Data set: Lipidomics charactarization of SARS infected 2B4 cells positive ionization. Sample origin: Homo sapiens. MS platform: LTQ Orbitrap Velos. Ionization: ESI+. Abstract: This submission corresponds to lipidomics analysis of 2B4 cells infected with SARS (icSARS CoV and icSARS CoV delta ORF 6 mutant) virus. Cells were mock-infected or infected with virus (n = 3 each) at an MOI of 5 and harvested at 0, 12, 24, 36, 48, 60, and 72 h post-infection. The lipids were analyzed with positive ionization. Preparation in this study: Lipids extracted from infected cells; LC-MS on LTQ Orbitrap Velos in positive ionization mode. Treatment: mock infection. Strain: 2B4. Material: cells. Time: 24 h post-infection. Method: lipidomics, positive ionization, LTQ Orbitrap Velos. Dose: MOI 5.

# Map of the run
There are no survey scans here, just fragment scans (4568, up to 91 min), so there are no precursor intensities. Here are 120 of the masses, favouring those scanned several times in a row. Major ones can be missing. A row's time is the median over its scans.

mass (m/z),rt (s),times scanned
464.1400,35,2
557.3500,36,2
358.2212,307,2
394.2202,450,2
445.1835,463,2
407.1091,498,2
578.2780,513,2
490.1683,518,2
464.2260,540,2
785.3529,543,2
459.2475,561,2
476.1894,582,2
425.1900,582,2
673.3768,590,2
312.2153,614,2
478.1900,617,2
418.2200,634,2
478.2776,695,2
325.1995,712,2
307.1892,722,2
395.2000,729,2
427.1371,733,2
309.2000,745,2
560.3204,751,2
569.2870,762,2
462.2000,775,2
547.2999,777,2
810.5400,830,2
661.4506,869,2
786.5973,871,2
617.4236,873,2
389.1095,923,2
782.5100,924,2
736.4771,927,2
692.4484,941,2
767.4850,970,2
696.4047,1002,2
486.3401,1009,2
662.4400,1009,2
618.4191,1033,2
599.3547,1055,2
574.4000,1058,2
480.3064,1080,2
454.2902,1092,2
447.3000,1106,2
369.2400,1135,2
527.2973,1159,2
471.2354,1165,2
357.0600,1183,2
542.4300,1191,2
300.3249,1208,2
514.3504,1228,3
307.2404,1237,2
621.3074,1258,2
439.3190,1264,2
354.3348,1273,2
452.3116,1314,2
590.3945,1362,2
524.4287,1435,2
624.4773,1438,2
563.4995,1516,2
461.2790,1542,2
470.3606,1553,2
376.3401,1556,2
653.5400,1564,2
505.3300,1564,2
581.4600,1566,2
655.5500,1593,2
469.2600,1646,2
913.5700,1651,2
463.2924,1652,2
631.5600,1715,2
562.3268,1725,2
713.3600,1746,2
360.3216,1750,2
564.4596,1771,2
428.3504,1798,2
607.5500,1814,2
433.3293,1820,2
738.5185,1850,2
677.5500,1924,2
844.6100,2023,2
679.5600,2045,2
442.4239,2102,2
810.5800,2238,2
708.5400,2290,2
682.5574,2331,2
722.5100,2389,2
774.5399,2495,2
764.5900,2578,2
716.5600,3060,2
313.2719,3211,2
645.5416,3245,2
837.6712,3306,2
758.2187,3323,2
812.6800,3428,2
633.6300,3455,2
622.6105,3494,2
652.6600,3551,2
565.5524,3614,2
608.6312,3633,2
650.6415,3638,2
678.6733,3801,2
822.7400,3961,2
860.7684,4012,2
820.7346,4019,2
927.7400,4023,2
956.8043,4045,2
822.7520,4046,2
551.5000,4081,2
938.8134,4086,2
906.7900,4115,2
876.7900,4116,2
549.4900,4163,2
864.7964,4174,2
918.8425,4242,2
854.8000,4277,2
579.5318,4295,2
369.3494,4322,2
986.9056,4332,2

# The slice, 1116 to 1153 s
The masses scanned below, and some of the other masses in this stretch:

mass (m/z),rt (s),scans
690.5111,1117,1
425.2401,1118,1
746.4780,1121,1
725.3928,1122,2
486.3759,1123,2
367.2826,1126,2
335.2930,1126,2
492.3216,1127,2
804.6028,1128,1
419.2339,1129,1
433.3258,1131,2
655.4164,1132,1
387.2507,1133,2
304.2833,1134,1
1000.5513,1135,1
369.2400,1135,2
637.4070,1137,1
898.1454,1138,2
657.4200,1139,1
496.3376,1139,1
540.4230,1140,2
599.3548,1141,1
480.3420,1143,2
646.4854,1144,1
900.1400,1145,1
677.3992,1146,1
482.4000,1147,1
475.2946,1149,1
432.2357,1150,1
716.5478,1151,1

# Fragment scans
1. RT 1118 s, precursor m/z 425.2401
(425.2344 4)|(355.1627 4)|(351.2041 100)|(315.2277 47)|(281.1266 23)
Formula candidates: C25H33N2O4+ 0.11.

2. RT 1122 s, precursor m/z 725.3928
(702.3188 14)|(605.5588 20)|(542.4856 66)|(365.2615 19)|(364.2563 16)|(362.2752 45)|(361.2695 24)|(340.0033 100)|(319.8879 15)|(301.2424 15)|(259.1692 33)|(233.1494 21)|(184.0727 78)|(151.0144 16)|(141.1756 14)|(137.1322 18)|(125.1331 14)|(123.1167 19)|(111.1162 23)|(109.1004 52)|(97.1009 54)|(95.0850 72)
Low-mass fragments fit 137.1322 C10H17+, 123.1167 C9H15+, 111.1162 C8H15+, 109.1004 C8H13+, 97.1009 C7H13+, 95.0850 C7H11+.

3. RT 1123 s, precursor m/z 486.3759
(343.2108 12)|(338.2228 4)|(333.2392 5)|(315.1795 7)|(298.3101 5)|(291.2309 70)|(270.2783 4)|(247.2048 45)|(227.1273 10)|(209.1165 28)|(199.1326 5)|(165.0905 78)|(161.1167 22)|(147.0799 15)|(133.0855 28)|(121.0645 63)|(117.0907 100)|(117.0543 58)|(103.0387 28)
Likely CCCCCCCCCc1ccc(OCCOCCOCCOCCOCCOCC)cc1 (C27H48O6, [M+NH4]+). Confidence 0.73.
Peak formulas, by exact mass: 103.0387: C4H7O3+; 117.0543: C5H9O3+; 117.0907: C6H13O2+; 121.0645: C8H9O+; 147.0799: C10H11O+; 161.1167: C8H17O3+; 165.0905: C10H13O2+; 199.1326: C11H19O3+; 209.1165: C12H17O3+; 227.1273: C12H19O4+; 247.2048: C17H27O+; 270.2783: C17H36NO+; 298.3101: C19H40NO+ (C8H12O5 lost); 315.1795: C16H27O6+ (C11H25N lost); 343.2108: C18H31O6+ (C9H21N lost)
Ranked candidates for C27H48O6 [M+NH4]+: CCCCCCCCCc1ccc(OCCOCCOCCOCCOCCOCC)cc1 (0.73); something else (0.27)

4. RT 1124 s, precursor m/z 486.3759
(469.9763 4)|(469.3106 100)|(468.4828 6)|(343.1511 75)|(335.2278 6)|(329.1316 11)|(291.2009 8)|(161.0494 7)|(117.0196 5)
Tentative composition C27H52NO6+. A better scan would help confirm this. Much of the strong signal is not assigned to this ion.

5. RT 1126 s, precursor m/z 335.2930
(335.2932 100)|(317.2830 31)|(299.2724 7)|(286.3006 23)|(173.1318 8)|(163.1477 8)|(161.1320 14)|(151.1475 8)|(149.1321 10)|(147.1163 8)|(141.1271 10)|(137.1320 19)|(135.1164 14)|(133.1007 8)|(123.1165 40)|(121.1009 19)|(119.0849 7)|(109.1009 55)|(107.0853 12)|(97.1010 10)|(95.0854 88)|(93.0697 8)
C22H39O2+; most likely C22H38O2 as [M+H]+. No structure assigned. Confidence 0.84. Class: Fatty Acyls.
Peak formulas, by exact mass: 93.0697: C7H9+; 95.0854: C7H11+; 97.1010: C7H13+; 107.0853: C8H11+; 109.1009: C8H13+; 119.0849: C9H11+; 121.1009: C9H13+; 123.1165: C9H15+; 133.1007: C10H13+; 135.1164: C10H15+; 137.1320: C10H17+ (C12H22O2 lost); 141.1271: C9H17O+ (C13H22O lost); 147.1163: C11H15+ (C11H24O2 lost); 149.1321: C11H17+ (C11H22O2 lost); 151.1475: C11H19+ (C11H20O2 lost); 161.1320: C12H17+ (C10H22O2 lost); 163.1477: C12H19+ (C10H20O2 lost); 173.1318: C13H17+; 299.2724: C22H35+ (2 H2O lost); 317.2830: C22H37O+ (H2O lost); 335.2932: precursor

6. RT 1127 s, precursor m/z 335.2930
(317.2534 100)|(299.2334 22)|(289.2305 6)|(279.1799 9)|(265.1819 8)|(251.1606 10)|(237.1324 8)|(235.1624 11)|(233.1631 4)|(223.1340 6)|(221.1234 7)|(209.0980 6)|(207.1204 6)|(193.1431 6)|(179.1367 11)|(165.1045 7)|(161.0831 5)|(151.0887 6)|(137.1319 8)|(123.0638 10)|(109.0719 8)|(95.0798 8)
The ion is C22H39O2+. A better scan would help confirm this. Much of the strong signal is not assigned to this ion.

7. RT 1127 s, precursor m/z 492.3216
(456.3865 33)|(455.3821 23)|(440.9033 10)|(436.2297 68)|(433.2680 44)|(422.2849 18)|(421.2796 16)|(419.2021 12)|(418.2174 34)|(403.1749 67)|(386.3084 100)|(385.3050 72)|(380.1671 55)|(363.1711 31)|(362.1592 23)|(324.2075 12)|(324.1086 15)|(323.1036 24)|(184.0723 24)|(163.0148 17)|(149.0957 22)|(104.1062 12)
Low-mass fragments fit 149.0957 C10H13O+, 104.1062 C5H14NO+.

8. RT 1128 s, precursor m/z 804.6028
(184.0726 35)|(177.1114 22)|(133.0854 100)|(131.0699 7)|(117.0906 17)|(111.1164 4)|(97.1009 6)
Low-mass fragments fit 133.0854 C6H13O3+, 131.0699 C6H11O3+, 117.0906 C6H13O2+, 97.1009 C7H13+.

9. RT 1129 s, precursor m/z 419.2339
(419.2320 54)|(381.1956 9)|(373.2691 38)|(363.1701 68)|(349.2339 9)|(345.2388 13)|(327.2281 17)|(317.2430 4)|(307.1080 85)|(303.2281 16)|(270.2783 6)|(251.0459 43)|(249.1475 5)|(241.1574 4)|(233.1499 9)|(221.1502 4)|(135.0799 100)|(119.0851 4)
C24H36O4P+; most likely C24H35O4P as [M+H]+. No structure assigned. Confidence 0.77.
Peak formulas, by exact mass: 119.0851: C9H11+; 135.0799: C9H11O+; 241.1574: C17H21O+ (C7H15O3P lost); 251.0459: C12H12O4P+ (C12H24 lost); 307.1080: C16H20O4P+ (C8H16 lost); 363.1701: C20H28O4P+ (C4H8 lost); 419.2320: precursor

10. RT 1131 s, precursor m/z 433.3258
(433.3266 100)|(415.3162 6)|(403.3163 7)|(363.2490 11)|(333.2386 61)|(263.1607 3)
Formula candidates: C22H45N2O6+ 0.64; C25H46NaO4+ 0.13. The first would be C22H44N2O6 as [M+H]+. If C22H45N2O6+: assigned ions: 415.3162 C22H43N2O5+, 403.3163 C21H43N2O5+, 363.2490 C17H35N2O6+, 333.2386 C16H33N2O5+. Precursor loses CH2O to 403.3163.

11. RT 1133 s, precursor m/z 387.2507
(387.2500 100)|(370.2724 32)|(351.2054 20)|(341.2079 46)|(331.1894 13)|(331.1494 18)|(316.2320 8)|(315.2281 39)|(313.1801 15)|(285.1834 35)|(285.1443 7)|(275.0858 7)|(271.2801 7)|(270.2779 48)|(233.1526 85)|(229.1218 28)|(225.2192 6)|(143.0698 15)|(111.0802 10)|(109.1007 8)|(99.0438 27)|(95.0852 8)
Tentative composition C24H35O4+. Confidence 0.75.
Peak formulas, by exact mass: 95.0852: C7H11+; 99.0438: C5H7O2+; 109.1007: C8H13+; 111.0802: C7H11O+; 143.0698: C7H11O3+; 229.1218: C15H17O2+ (C9H18O2 lost); 233.1526: C15H21O2+ (C9H14O2 lost); 285.1834: C19H25O2+ (C5H10O2 lost); 313.1801: C20H25O3+ (C4H10O lost); 331.1894: C20H27O4+ (C4H8 lost); 387.2500: precursor

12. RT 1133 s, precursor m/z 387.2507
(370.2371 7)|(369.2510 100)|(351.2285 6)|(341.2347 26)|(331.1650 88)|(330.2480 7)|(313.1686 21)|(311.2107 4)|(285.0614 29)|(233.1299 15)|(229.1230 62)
Tentative composition C24H35O4+. A better scan would help confirm this. Much of the strong signal is not assigned to this ion.

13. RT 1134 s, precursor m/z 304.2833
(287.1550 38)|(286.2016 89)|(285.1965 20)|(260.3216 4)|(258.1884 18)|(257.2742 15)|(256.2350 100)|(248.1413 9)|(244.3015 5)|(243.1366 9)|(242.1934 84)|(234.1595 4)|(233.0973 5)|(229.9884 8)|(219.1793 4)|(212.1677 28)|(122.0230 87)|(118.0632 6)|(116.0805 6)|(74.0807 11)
The ion is C17H38NO3+. A better scan would help confirm this. Much of the strong signal is not assigned to this ion.

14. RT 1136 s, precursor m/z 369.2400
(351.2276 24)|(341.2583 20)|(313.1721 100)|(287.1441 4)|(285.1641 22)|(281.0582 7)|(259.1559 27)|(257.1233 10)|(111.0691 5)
The ion is C24H33O3+. A better scan would help confirm this. Much of the strong signal is not assigned to this ion.

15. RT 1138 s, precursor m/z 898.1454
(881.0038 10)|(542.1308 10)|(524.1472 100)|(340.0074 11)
Tentative composition C26H43N7O20P3S+. Confidence 0.51.
Ranked candidates for C26H42N7O20P3S [M+H]+: citramalyl-CoA, CC(O)(CC(=O)SCCNC(=O)CCNC(=O)C(O)C(C)(C)COP(=O)(O)OP(=O)(O)OCC1OC(n2cnc3c(N)ncnc32)C(O)C1OP(=O)(O)O)C(=O)O (0.18); 2-hydroxyglutaryl-CoA, CC(C)(COP(=O)(O)OP(=O)(O)OCC1OC(n2cnc3c(N)ncnc32)C(O)C1OP(=O)(O)O)C(O)C(=O)NCCC(=O)NCCSC(=O)C(O)CCC(=O)O (0.07); CC(C)(COP(=O)(O)OP(=O)(O)OCC1OC(n2cnc3c(N)ncnc32)C(O)C1OP(=O)(O)O)C(O)C(=O)NCCC(=O)NCCSC(=O)CC(O)CC(=O)O (0.07); 2-hydroxy-3-methylbutanedioyl-CoA, CC(C(=O)SCCNC(=O)CCNC(=O)C(O)C(C)(C)COP(=O)(O)OP(=O)(O)OCC1OC(n2cnc3c(N)ncnc32)C(O)C1OP(=O)(O)O)C(O)C(=O)O (0.04); something else (0.64)

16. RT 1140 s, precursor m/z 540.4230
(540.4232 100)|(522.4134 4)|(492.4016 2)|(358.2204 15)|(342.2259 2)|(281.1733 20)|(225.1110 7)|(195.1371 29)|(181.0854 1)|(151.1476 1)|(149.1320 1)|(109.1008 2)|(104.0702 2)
Tentative composition C31H58NO6+. Confidence 0.67.
Peak formulas, by exact mass: 104.0702: C4H10NO2+; 109.1008: C8H13+; 149.1320: C11H17+; 151.1476: C11H19+; 181.0854: C10H13O3+; 195.1371: C12H19O2+; 225.1110: C12H17O4+; 281.1733: C16H25O4+; 342.2259: C18H32NO5+ (C13H26O lost); 358.2204: C18H32NO6+ (C13H26 lost); 492.4016: C30H54NO4+ (CH4O2 lost); 522.4134: C31H56NO5+ (H2O lost); 540.4232: precursor

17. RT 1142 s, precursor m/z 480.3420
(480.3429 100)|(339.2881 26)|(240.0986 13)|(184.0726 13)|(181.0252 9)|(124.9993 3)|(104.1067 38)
C24H51NO6P+; most likely C24H50NO6P as [M+H]+. No structure assigned. Confidence 0.93. Class: Glycerophospholipids.
Peak formulas, by exact mass: 104.1067: C5H14NO+; 124.9993: C2H6O4P+; 181.0252: C5H10O5P+; 184.0726: C5H15NO4P+; 240.0986: C8H19NO5P+; 339.2881: C21H39O3+; 480.3429: precursor

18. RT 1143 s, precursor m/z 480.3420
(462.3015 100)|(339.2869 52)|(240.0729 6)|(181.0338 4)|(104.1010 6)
The ion is C24H51NO6P+. A better scan would help confirm this. Much of the strong signal is not assigned to this ion.

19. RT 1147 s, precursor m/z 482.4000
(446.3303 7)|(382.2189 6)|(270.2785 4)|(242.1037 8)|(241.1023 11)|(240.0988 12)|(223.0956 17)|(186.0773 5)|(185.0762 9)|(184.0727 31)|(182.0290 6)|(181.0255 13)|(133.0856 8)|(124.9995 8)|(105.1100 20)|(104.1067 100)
Low-mass fragments fit 133.0856 C6H13O3+, 104.1067 C5H14NO+.

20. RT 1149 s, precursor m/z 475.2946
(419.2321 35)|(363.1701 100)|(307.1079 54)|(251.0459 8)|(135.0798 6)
C28H44O4P+; most likely C28H43O4P as [M+H]+. No structure assigned. Confidence 0.99. Class: Organic phosphoric acids and derivatives.
Peak formulas, by exact mass: 135.0798: C9H11O+; 251.0459: C12H12O4P+; 307.1079: C16H20O4P+ (C12H24 lost); 363.1701: C20H28O4P+ (C8H16 lost); 419.2321: C24H36O4P+ (C4H8 lost)
Ranked candidates for C28H43O4P [M+H]+: bis(2,4-ditert-butylphenyl) hydrogen phosphate, CC(C)(C)c1ccc(OP(=O)(O)Oc2ccc(C(C)(C)C)cc2C(C)(C)C)c(C(C)(C)C)c1 (0.35); something else (0.65)

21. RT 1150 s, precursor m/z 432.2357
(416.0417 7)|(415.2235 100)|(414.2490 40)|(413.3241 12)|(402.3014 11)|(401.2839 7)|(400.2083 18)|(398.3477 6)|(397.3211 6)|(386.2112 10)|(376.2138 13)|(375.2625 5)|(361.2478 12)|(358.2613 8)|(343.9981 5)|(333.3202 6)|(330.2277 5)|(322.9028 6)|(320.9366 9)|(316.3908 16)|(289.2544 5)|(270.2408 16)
Tentative composition C24H34NO6+. A better scan would help confirm this. Much of the strong signal is not assigned to this ion.

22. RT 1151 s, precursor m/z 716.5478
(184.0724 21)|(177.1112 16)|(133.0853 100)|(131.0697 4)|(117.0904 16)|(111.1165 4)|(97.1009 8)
Tentatively CCCCCCCCCCCCCCOCCOCCOCCOCCOCCOCCOCCOCCOCCOCCOCCO or a related isomer (C36H74O12, [M+NH4]+). Confidence 0.52. Class: Organooxygen compounds.
Peak formulas, by exact mass: 97.1009: C7H13+; 111.1165: C8H15+; 117.0904: C6H13O2+; 131.0697: C6H11O3+; 133.0853: C6H13O3+; 177.1112: C8H17O4+

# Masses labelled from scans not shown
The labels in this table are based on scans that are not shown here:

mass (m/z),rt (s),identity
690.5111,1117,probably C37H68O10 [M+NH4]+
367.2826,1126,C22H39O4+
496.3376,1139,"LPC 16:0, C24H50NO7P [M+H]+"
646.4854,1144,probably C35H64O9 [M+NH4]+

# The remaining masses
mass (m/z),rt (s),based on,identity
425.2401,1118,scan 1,unknown
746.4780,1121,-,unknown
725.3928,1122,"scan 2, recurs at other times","unknown (perhaps background, or a peak's tail)"
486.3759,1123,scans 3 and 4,"likely CCCCCCCCCc1ccc(OCCOCCOCCOCCOCCOCC)cc1, C27H48O6 [M+NH4]+, usually a lab contaminant"
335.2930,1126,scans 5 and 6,probably C22H38O2 [M+H]+
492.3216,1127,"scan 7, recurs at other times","unknown (perhaps background, or a peak's tail)"
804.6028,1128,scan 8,unknown
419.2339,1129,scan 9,probably C24H35O4P [M+H]+
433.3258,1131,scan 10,unknown
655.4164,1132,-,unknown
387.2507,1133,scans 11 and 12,tentatively C24H35O4+
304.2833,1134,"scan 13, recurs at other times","probably C17H38NO3+ (the spectrum may be mixed) (perhaps background, or a peak's tail)"
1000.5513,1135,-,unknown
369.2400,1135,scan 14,probably C24H33O3+ (the spectrum may be mixed)
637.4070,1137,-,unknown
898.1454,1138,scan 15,tentatively C26H43N7O20P3S+
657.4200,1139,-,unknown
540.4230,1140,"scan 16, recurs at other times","tentatively C31H58NO6+ (perhaps background, or a peak's tail)"
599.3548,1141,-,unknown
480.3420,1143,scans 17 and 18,probably C24H50NO6P [M+H]+
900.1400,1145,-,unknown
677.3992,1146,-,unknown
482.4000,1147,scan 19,unknown
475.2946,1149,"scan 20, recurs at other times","probably C28H43O4P [M+H]+ (perhaps background, or a peak's tail)"
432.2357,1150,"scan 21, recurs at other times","tentatively C24H34NO6+ (the spectrum may be mixed) (perhaps background, or a peak's tail)"
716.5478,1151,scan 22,"tentatively CCCCCCCCCCCCCCOCCOCCOCCOCCOCCOCCOCCOCCOCCOCCOCCO or an isomer, C36H74O12 [M+NH4]+, usually a lab contaminant"